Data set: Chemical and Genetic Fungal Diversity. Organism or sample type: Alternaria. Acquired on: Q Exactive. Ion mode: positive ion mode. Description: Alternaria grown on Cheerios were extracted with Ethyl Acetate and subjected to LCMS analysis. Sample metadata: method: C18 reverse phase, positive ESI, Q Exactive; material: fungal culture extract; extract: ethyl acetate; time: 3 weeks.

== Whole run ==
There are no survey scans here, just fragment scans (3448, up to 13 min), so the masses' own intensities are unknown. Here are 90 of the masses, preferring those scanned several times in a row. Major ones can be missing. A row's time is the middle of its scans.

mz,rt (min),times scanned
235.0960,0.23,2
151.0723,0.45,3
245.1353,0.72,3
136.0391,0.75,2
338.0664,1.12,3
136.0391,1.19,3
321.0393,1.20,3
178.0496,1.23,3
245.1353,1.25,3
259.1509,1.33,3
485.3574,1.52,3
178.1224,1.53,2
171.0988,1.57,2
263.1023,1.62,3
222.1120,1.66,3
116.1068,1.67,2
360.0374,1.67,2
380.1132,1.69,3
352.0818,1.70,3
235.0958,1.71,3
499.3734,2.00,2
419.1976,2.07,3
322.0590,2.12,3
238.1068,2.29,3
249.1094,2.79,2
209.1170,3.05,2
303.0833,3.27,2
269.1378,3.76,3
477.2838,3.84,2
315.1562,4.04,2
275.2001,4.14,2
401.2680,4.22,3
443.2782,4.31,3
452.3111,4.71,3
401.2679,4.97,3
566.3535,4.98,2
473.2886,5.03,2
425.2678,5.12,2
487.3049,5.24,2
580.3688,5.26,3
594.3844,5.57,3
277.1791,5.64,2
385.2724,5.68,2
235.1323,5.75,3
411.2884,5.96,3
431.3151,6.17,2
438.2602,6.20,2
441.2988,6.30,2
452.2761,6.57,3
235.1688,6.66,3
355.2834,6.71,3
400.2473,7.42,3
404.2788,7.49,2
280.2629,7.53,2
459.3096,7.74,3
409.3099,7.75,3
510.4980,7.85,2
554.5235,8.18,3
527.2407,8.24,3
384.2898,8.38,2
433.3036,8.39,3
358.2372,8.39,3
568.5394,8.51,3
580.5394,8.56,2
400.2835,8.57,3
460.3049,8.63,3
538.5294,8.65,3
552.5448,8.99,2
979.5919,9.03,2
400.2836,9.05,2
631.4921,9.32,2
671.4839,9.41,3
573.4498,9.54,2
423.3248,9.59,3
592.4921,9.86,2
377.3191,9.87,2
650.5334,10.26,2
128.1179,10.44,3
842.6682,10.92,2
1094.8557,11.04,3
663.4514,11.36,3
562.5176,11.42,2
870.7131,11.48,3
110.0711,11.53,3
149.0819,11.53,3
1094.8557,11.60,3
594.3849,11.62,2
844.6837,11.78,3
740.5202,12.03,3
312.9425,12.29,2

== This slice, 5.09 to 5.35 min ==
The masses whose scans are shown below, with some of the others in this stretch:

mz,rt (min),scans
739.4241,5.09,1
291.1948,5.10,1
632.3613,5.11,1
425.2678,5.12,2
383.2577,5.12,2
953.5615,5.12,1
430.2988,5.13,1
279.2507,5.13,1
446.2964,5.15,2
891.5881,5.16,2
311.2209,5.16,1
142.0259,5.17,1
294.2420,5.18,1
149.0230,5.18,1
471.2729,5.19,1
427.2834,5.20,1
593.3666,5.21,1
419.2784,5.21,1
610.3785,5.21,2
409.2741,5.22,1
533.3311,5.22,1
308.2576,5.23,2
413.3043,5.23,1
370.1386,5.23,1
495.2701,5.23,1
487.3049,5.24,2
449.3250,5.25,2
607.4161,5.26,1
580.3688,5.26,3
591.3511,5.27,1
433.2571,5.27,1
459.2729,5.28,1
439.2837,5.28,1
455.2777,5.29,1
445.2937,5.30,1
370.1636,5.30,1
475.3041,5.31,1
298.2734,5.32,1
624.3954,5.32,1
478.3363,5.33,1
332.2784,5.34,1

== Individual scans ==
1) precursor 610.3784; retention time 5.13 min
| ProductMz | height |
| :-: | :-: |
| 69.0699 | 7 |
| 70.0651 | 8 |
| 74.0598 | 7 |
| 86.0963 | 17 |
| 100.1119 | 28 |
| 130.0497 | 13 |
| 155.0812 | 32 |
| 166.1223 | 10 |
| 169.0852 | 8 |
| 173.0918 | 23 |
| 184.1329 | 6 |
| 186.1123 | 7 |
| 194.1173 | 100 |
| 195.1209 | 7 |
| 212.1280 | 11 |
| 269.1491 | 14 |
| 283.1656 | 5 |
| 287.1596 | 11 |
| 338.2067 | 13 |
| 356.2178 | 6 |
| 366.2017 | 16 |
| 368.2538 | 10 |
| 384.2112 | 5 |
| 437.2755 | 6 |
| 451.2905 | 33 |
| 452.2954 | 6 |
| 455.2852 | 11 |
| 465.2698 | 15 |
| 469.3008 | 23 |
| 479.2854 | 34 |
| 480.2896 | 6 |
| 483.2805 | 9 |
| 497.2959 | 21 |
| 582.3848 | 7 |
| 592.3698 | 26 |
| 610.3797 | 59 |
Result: Likely formula C30H51N5O8 ([M+H]+, ion C30H52N5O8+). Class: Peptidomimetics.
Peak formulas, by exact mass: 610.3797: C30H52N5O8+ (precursor); 592.3698: C30H50N5O7+; 582.3848: C29H52N5O7+; 497.2959: C24H41N4O7+; 483.2805: C23H39N4O7+; 479.2854: C24H39N4O6+; 469.3008: C23H41N4O6+; 465.2698: C23H37N4O6+; 455.2852: C22H39N4O6+; 451.2905: C23H39N4O5+; 437.2755: C22H37N4O5+; 384.2112: C18H30N3O6+; 368.2538: C19H34N3O4+; 366.2017: C18H28N3O5+; 356.2178: C17H30N3O5+; 338.2067: C17H28N3O4+; 287.1596: C13H23N2O5+; 283.1656: C14H23N2O4+; 269.1491: C13H21N2O4+; 212.1280: C11H18NO3+; 194.1173: C11H16NO2+; 186.1123: C9H16NO3+; 184.1329: C10H18NO2+; 173.0918: C7H13N2O3+; 169.0852: C9H13O3+; 166.1223: C10H16NO+; 155.0812: C7H11N2O2+; 130.0497: C5H8NO3+; 100.1119: C6H14N+; 86.0963: C5H12N+; 74.0598: C3H8NO+; 70.0651: C4H8N+; 69.0699: C5H9+

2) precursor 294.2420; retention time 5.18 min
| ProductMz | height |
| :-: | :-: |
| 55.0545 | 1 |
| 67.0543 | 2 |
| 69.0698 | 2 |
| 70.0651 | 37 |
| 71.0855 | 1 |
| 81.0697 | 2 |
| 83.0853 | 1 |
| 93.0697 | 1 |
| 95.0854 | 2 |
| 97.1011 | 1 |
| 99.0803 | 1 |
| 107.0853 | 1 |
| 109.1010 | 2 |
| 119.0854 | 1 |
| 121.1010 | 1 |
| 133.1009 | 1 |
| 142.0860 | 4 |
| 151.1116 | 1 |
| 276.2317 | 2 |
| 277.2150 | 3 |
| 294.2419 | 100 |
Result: Composition C18H32NO2+; not identified further.
Peak formulas, by exact mass: 294.2419: C18H32NO2+ (precursor); 277.2150: C18H29O2+; 276.2317: C18H30NO+; 109.1010: C8H13+; 95.0854: C7H11+; 81.0697: C6H9+; 69.0698: C5H9+; 67.0543: C5H7+

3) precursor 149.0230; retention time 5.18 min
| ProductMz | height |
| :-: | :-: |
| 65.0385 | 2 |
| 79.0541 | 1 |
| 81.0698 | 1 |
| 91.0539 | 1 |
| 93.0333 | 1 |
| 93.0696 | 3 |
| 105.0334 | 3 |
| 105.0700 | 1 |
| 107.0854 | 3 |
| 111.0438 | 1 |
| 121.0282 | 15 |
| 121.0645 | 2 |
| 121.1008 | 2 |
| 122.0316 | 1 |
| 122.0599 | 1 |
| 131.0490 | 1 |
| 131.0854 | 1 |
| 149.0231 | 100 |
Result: Composition C8H5O3+; not identified further.
Peak formulas, by exact mass: 149.0231: C8H5O3+ (precursor); 121.0282: C7H5O2+; 105.0334: C7H5O+; 93.0333: C6H5O+; 65.0385: C5H5+

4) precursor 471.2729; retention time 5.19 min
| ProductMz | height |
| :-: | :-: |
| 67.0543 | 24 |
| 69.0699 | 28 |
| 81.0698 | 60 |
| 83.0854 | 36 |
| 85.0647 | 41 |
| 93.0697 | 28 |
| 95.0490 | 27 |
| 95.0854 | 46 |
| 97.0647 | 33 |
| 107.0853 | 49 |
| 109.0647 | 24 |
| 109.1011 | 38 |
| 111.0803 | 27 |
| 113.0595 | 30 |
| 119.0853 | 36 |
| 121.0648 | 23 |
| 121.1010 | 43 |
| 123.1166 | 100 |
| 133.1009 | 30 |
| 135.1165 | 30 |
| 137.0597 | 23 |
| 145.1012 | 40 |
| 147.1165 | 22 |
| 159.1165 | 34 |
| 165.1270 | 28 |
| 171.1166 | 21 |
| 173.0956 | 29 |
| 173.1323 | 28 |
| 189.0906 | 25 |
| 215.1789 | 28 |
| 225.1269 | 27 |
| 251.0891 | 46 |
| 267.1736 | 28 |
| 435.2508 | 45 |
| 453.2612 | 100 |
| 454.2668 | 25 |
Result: Composition C28H39O6+; not identified further.
Peak formulas, by exact mass: 453.2612: C28H37O5+; 435.2508: C28H35O4+; 267.1736: C19H23O+; 225.1269: C16H17O+; 215.1789: C16H23+; 189.0906: C12H13O2+; 173.1323: C13H17+; 173.0956: C12H13O+; 171.1166: C13H15+; 165.1270: C11H17O+; 159.1165: C12H15+; 147.1165: C11H15+; 145.1012: C11H13+; 137.0597: C8H9O2+; 135.1165: C10H15+; 133.1009: C10H13+; 123.1166: C9H15+; 121.0648: C8H9O+; 119.0853: C9H11+; 113.0595: C6H9O2+; 111.0803: C7H11O+; 109.1011: C8H13+; 109.0647: C7H9O+; 107.0853: C8H11+; 97.0647: C6H9O+; 95.0854: C7H11+; 95.0490: C6H7O+; 93.0697: C7H9+; 85.0647: C5H9O+; 83.0854: C6H11+; 81.0698: C6H9+; 69.0699: C5H9+; 67.0543: C5H7+

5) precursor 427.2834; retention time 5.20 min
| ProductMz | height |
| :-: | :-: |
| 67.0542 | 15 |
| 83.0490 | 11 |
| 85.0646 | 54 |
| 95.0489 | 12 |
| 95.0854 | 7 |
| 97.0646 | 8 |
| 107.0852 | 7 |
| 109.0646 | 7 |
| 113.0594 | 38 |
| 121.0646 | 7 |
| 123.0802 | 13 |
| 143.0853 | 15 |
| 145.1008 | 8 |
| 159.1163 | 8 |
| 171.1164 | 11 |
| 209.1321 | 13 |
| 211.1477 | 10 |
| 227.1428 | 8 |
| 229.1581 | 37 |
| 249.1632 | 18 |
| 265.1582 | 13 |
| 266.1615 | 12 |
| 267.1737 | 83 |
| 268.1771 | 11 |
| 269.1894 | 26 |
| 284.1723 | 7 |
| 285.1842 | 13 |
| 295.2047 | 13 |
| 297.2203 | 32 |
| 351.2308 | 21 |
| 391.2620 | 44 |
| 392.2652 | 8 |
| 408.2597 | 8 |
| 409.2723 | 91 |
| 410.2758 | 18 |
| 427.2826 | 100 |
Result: Composition C27H39O4+; not identified further. Class: Steroids and steroid derivatives.
Peak formulas, by exact mass: 427.2826: C27H39O4+ (precursor); 409.2723: C27H37O3+; 391.2620: C27H35O2+; 351.2308: C24H31O2+; 297.2203: C21H29O+; 295.2047: C21H27O+; 285.1842: C19H25O2+; 269.1894: C19H25O+; 267.1737: C19H23O+; 265.1582: C19H21O+; 249.1632: C19H21+; 229.1581: C16H21O+; 227.1428: C16H19O+; 211.1477: C16H19+; 209.1321: C16H17+; 171.1164: C13H15+; 159.1163: C12H15+; 145.1008: C11H13+; 143.0853: C11H11+; 123.0802: C8H11O+; 121.0646: C8H9O+; 113.0594: C6H9O2+; 109.0646: C7H9O+; 107.0852: C8H11+; 97.0646: C6H9O+; 95.0854: C7H11+; 95.0489: C6H7O+; 85.0646: C5H9O+; 83.0490: C5H7O+; 67.0542: C5H7+

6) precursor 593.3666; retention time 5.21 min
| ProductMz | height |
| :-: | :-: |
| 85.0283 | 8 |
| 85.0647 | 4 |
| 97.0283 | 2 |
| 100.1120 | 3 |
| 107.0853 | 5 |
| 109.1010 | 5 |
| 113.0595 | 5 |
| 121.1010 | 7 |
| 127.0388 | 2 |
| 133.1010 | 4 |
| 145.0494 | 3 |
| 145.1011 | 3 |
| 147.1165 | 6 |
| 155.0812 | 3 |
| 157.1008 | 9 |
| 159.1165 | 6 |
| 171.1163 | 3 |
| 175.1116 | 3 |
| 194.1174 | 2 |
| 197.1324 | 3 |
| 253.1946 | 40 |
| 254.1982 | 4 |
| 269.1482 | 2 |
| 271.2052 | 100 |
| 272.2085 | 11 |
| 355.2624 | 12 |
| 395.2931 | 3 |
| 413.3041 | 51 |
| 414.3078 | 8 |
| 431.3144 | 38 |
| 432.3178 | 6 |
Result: Likely formula C33H52O9 ([M+H]+, ion C33H53O9+). Class: Steroids and steroid derivatives.
Peak formulas, by exact mass: 431.3144: C27H43O4+; 413.3041: C27H41O3+; 355.2624: C24H35O2+; 271.2052: C19H27O+; 253.1946: C19H25+; 159.1165: C12H15+; 157.1008: C12H13+; 147.1165: C11H15+; 113.0595: C6H9O2+; 109.1010: C8H13+; 107.0853: C8H11+; 85.0647: C5H9O+; 85.0283: C4H5O2+

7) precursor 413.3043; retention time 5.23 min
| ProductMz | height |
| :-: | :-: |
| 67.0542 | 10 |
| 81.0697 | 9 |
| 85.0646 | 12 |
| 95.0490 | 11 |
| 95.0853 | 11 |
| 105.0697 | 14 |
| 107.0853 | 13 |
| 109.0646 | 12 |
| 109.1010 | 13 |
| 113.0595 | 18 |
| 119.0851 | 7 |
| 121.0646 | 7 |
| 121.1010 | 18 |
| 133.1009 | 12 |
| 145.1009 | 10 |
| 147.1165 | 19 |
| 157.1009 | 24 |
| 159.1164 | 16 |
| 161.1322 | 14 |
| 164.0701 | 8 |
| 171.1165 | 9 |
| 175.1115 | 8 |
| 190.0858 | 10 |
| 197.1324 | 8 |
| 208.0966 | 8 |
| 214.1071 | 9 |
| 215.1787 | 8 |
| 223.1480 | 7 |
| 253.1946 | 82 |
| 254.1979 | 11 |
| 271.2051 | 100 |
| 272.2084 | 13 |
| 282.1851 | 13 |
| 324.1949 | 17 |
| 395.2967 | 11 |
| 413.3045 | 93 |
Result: Composition C27H41O3+; not identified further. Class: Steroids and steroid derivatives.
Peak formulas, by exact mass: 413.3045: C27H41O3+ (precursor); 271.2051: C19H27O+; 253.1946: C19H25+; 223.1480: C17H19+; 215.1787: C16H23+; 197.1324: C15H17+; 175.1115: C12H15O+; 171.1165: C13H15+; 161.1322: C12H17+; 159.1164: C12H15+; 157.1009: C12H13+; 147.1165: C11H15+; 145.1009: C11H13+; 133.1009: C10H13+; 121.0646: C8H9O+; 119.0851: C9H11+; 113.0595: C6H9O2+; 109.1010: C8H13+; 109.0646: C7H9O+; 107.0853: C8H11+; 105.0697: C8H9+; 95.0853: C7H11+; 95.0490: C6H7O+; 85.0646: C5H9O+; 81.0697: C6H9+; 67.0542: C5H7+

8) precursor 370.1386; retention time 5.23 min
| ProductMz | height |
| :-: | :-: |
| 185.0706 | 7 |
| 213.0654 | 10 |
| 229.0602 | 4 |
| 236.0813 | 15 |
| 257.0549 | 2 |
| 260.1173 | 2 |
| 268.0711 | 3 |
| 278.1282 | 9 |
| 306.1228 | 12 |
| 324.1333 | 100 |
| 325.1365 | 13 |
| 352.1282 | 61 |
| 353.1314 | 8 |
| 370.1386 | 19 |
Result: Likely formula C19H19N3O5 ([M+H]+, ion C19H20N3O5+).
Peak formulas, by exact mass: 370.1386: C19H20N3O5+ (precursor); 352.1282: C19H18N3O4+; 324.1333: C18H18N3O3+; 306.1228: C18H16N3O2+; 278.1282: C17H16N3O+; 236.0813: C14H10N3O+; 229.0602: C12H9N2O3+; 213.0654: C12H9N2O2+; 185.0706: C11H9N2O+

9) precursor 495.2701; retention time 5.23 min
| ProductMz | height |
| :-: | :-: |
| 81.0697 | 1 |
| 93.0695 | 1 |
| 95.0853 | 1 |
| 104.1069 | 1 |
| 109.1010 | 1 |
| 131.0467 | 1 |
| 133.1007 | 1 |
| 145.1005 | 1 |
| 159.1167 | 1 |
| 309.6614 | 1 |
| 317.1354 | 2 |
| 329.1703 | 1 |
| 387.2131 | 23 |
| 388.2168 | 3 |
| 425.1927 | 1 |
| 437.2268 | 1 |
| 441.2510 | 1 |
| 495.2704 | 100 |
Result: Likely formula C28H40O6 ([M+Na]+, ion C28H40NaO6+).
Peak formulas, by exact mass: 495.2704: C28H40NaO6+ (precursor); 425.1927: C23H30NaO6+; 387.2131: C21H32NaO5+; 317.1354: C16H22NaO5+

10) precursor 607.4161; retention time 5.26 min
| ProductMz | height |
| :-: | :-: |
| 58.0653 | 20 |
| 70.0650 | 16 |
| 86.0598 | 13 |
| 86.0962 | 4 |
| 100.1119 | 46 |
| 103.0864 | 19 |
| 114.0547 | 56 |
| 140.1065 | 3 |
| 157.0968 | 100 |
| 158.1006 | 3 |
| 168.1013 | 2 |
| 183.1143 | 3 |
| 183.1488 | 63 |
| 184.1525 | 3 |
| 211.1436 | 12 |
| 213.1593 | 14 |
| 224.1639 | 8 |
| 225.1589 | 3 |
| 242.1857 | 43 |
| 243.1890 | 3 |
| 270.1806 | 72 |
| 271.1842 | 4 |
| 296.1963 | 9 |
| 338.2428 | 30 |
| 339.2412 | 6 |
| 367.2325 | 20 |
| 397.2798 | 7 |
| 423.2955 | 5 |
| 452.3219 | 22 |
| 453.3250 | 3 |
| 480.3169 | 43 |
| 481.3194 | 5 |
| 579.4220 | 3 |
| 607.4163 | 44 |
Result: Likely formula C31H54N6O6 ([M+H]+, ion C31H55N6O6+).
Peak formulas, by exact mass: 607.4163: C31H55N6O6+ (precursor); 480.3169: C24H42N5O5+; 452.3219: C23H42N5O4+; 423.2955: C22H39N4O4+; 397.2798: C20H37N4O4+; 367.2325: C18H31N4O4+; 338.2428: C18H32N3O3+; 296.1963: C15H26N3O3+; 270.1806: C13H24N3O3+; 242.1857: C12H24N3O2+; 224.1639: C13H22NO2+; 213.1593: C11H21N2O2+; 211.1436: C11H19N2O2+; 183.1488: C10H19N2O+; 157.0968: C7H13N2O2+; 114.0547: C5H8NO2+; 103.0864: C4H11N2O+; 100.1119: C6H14N+; 86.0962: C5H12N+; 86.0598: C4H8NO+; 70.0650: C4H8N+; 58.0653: C3H8N+

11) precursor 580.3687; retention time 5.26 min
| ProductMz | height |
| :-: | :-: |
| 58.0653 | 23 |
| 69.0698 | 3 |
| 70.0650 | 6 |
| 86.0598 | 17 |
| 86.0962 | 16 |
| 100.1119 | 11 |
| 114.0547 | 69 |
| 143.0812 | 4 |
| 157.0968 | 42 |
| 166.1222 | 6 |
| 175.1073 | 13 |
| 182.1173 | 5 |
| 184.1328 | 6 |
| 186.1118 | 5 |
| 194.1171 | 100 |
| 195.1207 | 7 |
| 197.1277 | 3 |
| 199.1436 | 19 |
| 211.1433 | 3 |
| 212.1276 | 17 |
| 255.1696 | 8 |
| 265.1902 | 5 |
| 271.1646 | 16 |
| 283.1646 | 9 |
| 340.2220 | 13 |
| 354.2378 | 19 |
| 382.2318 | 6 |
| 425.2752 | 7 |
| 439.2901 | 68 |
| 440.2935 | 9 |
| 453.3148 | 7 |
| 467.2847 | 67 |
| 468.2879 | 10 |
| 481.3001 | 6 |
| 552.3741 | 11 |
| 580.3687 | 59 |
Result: Putatively destruxin B2 (C29H49N5O7, [M+H]+): C(C)(C)CC1OC(=O)CCNC(=O)C(C)N(C)C(=O)C(C(C)C)N(C)C(=O)C(C(C)C)NC(=O)C2CCCN2C1=O Stereochemistry is not determined. Class: Peptidomimetics.
Peak formulas, by exact mass: 580.3687: C29H50N5O7+ (precursor); 481.3001: C24H41N4O6+; 467.2847: C23H39N4O6+; 439.2901: C22H39N4O5+; 382.2318: C19H32N3O5+; 354.2378: C18H32N3O4+; 340.2220: C17H30N3O4+; 283.1646: C14H23N2O4+; 271.1646: C13H23N2O4+; 265.1902: C15H25N2O2+; 255.1696: C13H23N2O3+; 212.1276: C11H18NO3+; 211.1433: C11H19N2O2+; 199.1436: C10H19N2O2+; 194.1171: C11H16NO2+; 186.1118: C9H16NO3+; 182.1173: C10H16NO2+; 175.1073: C7H15N2O3+; 157.0968: C7H13N2O2+; 114.0547: C5H8NO2+; 86.0962: C5H12N+; 86.0598: C4H8NO+; 70.0650: C4H8N+ pyrrolinium (proline/pyrrolidine immonium); 58.0653: C3H8N+

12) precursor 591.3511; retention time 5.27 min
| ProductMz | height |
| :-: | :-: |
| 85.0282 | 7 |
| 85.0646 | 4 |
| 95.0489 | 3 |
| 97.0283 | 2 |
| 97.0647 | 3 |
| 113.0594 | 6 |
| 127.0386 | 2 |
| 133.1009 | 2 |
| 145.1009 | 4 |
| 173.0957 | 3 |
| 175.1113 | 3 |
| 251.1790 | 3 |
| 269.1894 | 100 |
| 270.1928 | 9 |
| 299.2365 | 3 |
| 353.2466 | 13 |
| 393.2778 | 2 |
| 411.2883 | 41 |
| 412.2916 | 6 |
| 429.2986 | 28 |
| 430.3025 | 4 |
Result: Likely formula C33H50O9 ([M+H]+, ion C33H51O9+). Class: Steroids and steroid derivatives.
Peak formulas, by exact mass: 429.2986: C27H41O4+; 411.2883: C27H39O3+; 353.2466: C24H33O2+; 269.1894: C19H25O+; 145.1009: C11H13+; 113.0594: C6H9O2+; 85.0646: C5H9O+; 85.0282: C4H5O2+

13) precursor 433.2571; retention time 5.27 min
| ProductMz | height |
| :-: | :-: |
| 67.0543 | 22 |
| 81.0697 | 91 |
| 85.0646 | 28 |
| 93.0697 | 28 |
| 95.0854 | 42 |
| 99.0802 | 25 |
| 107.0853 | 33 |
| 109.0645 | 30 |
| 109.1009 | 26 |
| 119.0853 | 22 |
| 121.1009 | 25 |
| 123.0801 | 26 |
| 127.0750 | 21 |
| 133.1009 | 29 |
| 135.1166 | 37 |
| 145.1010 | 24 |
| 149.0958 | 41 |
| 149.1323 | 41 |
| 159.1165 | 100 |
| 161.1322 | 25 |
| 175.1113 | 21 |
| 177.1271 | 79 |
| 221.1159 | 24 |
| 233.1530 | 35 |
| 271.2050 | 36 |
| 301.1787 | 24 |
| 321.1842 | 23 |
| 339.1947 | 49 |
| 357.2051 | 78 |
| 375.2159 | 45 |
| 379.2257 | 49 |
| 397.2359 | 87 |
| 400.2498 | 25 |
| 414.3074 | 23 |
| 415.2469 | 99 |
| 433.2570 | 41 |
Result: Composition C25H37O6+; not identified further.
Peak formulas, by exact mass: 433.2570: C25H37O6+ (precursor); 415.2469: C25H35O5+; 397.2359: C25H33O4+; 379.2257: C25H31O3+; 375.2159: C22H31O5+; 357.2051: C22H29O4+; 339.1947: C22H27O3+; 321.1842: C22H25O2+; 301.1787: C19H25O3+; 271.2050: C19H27O+; 233.1530: C15H21O2+; 221.1159: C13H17O3+; 177.1271: C12H17O+; 175.1113: C12H15O+; 161.1322: C12H17+; 159.1165: C12H15+; 149.1323: C11H17+; 149.0958: C10H13O+; 145.1010: C11H13+; 135.1166: C10H15+; 133.1009: C10H13+; 127.0750: C7H11O2+; 123.0801: C8H11O+; 119.0853: C9H11+; 109.1009: C8H13+; 109.0645: C7H9O+; 107.0853: C8H11+; 99.0802: C6H11O+; 95.0854: C7H11+; 93.0697: C7H9+; 85.0646: C5H9O+; 81.0697: C6H9+; 67.0543: C5H7+

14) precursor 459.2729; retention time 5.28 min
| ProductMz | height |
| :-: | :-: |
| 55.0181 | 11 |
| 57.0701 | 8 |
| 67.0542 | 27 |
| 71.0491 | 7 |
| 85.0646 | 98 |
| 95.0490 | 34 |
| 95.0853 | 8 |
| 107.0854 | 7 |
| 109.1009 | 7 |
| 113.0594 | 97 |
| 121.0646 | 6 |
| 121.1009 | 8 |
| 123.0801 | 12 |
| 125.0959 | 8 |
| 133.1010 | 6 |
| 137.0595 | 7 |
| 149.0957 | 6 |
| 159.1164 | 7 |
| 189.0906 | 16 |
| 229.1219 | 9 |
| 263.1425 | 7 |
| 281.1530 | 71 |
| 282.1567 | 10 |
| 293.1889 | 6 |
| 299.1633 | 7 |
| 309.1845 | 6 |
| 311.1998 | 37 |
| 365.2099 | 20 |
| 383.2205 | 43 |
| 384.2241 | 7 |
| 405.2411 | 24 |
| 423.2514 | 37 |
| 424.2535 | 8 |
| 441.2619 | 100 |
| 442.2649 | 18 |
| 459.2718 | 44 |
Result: Composition C27H39O6+; not identified further.
Peak formulas, by exact mass: 459.2718: C27H39O6+ (precursor); 441.2619: C27H37O5+; 423.2514: C27H35O4+; 405.2411: C27H33O3+; 383.2205: C24H31O4+; 365.2099: C24H29O3+; 311.1998: C21H27O2+; 309.1845: C21H25O2+; 299.1633: C19H23O3+; 293.1889: C21H25O+; 281.1530: C19H21O2+; 229.1219: C15H17O2+; 189.0906: C12H13O2+; 159.1164: C12H15+; 149.0957: C10H13O+; 137.0595: C8H9O2+; 133.1010: C10H13+; 125.0959: C8H13O+; 123.0801: C8H11O+; 121.0646: C8H9O+; 113.0594: C6H9O2+; 109.1009: C8H13+; 107.0854: C8H11+; 95.0853: C7H11+; 95.0490: C6H7O+; 85.0646: C5H9O+; 71.0491: C4H7O+; 67.0542: C5H7+; 57.0701: C4H9+; 55.0181: C3H3O+

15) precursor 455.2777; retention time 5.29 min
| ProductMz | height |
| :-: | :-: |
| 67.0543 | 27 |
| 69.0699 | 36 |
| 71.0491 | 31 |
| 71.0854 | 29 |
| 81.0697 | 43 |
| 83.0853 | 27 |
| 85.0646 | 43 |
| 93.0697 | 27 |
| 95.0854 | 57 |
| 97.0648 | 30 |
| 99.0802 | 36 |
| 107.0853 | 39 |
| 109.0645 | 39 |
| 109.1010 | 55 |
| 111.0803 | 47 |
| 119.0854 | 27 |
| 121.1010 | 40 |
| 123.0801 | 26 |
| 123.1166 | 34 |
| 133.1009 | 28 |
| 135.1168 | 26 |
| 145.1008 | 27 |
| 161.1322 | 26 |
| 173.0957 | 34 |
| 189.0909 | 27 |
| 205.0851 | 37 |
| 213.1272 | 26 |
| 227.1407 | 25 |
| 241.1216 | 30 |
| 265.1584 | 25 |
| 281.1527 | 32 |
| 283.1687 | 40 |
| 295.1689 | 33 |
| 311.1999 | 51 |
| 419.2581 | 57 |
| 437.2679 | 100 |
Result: Composition C28H39O5+; not identified further.
Peak formulas, by exact mass: 437.2679: C28H37O4+; 419.2581: C28H35O3+; 311.1999: C21H27O2+; 295.1689: C20H23O2+; 283.1687: C19H23O2+; 281.1527: C19H21O2+; 265.1584: C19H21O+; 241.1216: C16H17O2+; 213.1272: C15H17O+; 205.0851: C12H13O3+; 189.0909: C12H13O2+; 173.0957: C12H13O+; 161.1322: C12H17+; 145.1008: C11H13+; 135.1168: C10H15+; 133.1009: C10H13+; 123.1166: C9H15+; 123.0801: C8H11O+; 119.0854: C9H11+; 111.0803: C7H11O+; 109.1010: C8H13+; 109.0645: C7H9O+; 107.0853: C8H11+; 99.0802: C6H11O+; 97.0648: C6H9O+; 95.0854: C7H11+; 93.0697: C7H9+; 85.0646: C5H9O+; 83.0853: C6H11+; 81.0697: C6H9+; 71.0854: C5H11+; 71.0491: C4H7O+; 69.0699: C5H9+; 67.0543: C5H7+

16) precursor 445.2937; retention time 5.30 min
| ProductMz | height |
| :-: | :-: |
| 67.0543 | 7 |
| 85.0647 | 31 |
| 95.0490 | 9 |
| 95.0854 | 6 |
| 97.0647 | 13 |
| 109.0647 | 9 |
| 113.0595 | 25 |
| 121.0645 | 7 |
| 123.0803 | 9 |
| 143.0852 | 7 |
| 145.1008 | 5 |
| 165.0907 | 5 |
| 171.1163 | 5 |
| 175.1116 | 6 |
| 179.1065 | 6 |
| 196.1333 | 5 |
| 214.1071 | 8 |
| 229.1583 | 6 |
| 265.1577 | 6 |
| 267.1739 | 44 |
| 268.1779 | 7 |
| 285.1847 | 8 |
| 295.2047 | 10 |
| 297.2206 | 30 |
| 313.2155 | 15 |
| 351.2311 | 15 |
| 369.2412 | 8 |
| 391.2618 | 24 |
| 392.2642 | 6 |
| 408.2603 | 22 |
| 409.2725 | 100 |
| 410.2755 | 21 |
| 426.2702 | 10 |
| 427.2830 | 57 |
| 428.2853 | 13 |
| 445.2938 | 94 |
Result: Composition C27H41O5+; not identified further.
Peak formulas, by exact mass: 445.2938: C27H41O5+ (precursor); 427.2830: C27H39O4+; 409.2725: C27H37O3+; 391.2618: C27H35O2+; 369.2412: C24H33O3+; 351.2311: C24H31O2+; 313.2155: C21H29O2+; 297.2206: C21H29O+; 295.2047: C21H27O+; 285.1847: C19H25O2+; 267.1739: C19H23O+; 229.1583: C16H21O+; 179.1065: C11H15O2+; 175.1116: C12H15O+; 171.1163: C13H15+; 165.0907: C10H13O2+; 145.1008: C11H13+; 143.0852: C11H11+; 123.0803: C8H11O+; 121.0645: C8H9O+; 113.0595: C6H9O2+; 109.0647: C7H9O+; 97.0647: C6H9O+; 95.0854: C7H11+; 95.0490: C6H7O+; 85.0647: C5H9O+; 67.0543: C5H7+

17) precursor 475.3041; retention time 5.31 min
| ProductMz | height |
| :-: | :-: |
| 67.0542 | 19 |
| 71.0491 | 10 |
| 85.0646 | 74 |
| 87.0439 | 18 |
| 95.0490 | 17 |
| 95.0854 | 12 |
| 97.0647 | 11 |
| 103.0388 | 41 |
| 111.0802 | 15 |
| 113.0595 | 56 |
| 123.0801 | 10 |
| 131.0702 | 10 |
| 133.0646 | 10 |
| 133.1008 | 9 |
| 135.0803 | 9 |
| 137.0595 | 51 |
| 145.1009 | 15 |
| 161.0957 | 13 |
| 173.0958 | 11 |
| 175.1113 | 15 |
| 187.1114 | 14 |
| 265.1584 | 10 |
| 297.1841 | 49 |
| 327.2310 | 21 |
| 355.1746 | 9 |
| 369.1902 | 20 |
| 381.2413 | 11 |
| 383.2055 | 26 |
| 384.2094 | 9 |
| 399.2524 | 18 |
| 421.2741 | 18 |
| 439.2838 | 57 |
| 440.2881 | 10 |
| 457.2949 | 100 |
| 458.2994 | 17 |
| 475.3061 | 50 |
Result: Composition C28H43O6+; not identified further.
Peak formulas, by exact mass: 475.3061: C28H43O6+ (precursor); 457.2949: C28H41O5+; 439.2838: C28H39O4+; 421.2741: C28H37O3+; 399.2524: C25H35O4+; 381.2413: C25H33O3+; 327.2310: C22H31O2+; 297.1841: C20H25O2+; 187.1114: C13H15O+; 175.1113: C12H15O+; 173.0958: C12H13O+; 161.0957: C11H13O+; 145.1009: C11H13+; 137.0595: C8H9O2+; 135.0803: C9H11O+; 133.1008: C10H13+; 133.0646: C9H9O+; 131.0702: C6H11O3+; 123.0801: C8H11O+; 113.0595: C6H9O2+; 111.0802: C7H11O+; 103.0388: C4H7O3+; 97.0647: C6H9O+; 95.0854: C7H11+; 95.0490: C6H7O+; 87.0439: C4H7O2+; 85.0646: C5H9O+; 71.0491: C4H7O+; 67.0542: C5H7+

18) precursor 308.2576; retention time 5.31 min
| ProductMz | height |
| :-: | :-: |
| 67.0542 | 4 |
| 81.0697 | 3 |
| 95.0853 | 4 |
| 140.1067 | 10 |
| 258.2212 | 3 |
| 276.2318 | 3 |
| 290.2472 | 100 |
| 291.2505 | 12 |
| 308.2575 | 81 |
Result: Likely formula C19H33NO2 ([M+H]+, ion C19H34NO2+).
Peak formulas, by exact mass: 308.2575: C19H34NO2+ (precursor); 290.2472: C19H32NO+; 140.1067: C8H14NO+
Candidates for C19H33NO2 [M+H]+, with the chance of each: Pumiliotoxin A, CCC(O)C(C)=CCC(C)C=C1CN2CCCC2C(C)(O)C1 0.13; CCC=C(C)C(O)CC(C)C=C1CN2CCCC2C(C)(O)C1 0.04; something else 0.83

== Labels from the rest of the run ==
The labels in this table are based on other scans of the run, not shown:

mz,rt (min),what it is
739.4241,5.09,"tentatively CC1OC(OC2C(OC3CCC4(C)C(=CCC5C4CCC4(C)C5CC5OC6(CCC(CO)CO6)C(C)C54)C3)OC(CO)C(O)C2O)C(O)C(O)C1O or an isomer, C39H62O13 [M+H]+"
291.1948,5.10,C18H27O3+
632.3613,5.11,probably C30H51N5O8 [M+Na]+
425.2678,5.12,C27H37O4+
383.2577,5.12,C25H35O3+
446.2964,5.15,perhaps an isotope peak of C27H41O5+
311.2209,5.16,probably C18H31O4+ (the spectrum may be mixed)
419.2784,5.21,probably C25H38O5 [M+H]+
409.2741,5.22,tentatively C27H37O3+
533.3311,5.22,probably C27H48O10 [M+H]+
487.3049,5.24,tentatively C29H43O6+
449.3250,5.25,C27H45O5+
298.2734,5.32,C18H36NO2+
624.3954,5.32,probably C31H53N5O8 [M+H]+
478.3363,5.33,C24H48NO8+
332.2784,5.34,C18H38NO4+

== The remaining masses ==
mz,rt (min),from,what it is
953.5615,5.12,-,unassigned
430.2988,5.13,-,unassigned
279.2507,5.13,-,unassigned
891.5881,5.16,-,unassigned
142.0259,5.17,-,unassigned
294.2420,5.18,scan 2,C18H32NO2+
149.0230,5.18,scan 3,C8H5O3+
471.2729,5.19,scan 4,C28H39O6+
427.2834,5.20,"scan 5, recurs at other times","C27H39O4+ (perhaps background, or a peak's tail)"
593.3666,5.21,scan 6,probably C33H52O9 [M+H]+
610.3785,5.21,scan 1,probably C30H51N5O8 [M+H]+
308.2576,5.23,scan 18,probably C19H33NO2 [M+H]+
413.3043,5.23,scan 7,C27H41O3+
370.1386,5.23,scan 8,probably C19H19N3O5 [M+H]+
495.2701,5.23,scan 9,probably C28H40O6 [M+Na]+
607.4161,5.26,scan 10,probably C31H54N6O6 [M+H]+
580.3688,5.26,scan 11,"putatively destruxin B2, C29H49N5O7 [M+H]+"
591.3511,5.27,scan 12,probably C33H50O9 [M+H]+
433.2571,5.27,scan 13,C25H37O6+
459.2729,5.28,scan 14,C27H39O6+
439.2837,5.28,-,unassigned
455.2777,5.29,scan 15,C28H39O5+
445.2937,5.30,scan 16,C27H41O5+
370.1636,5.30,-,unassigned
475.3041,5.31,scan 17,C28H43O6+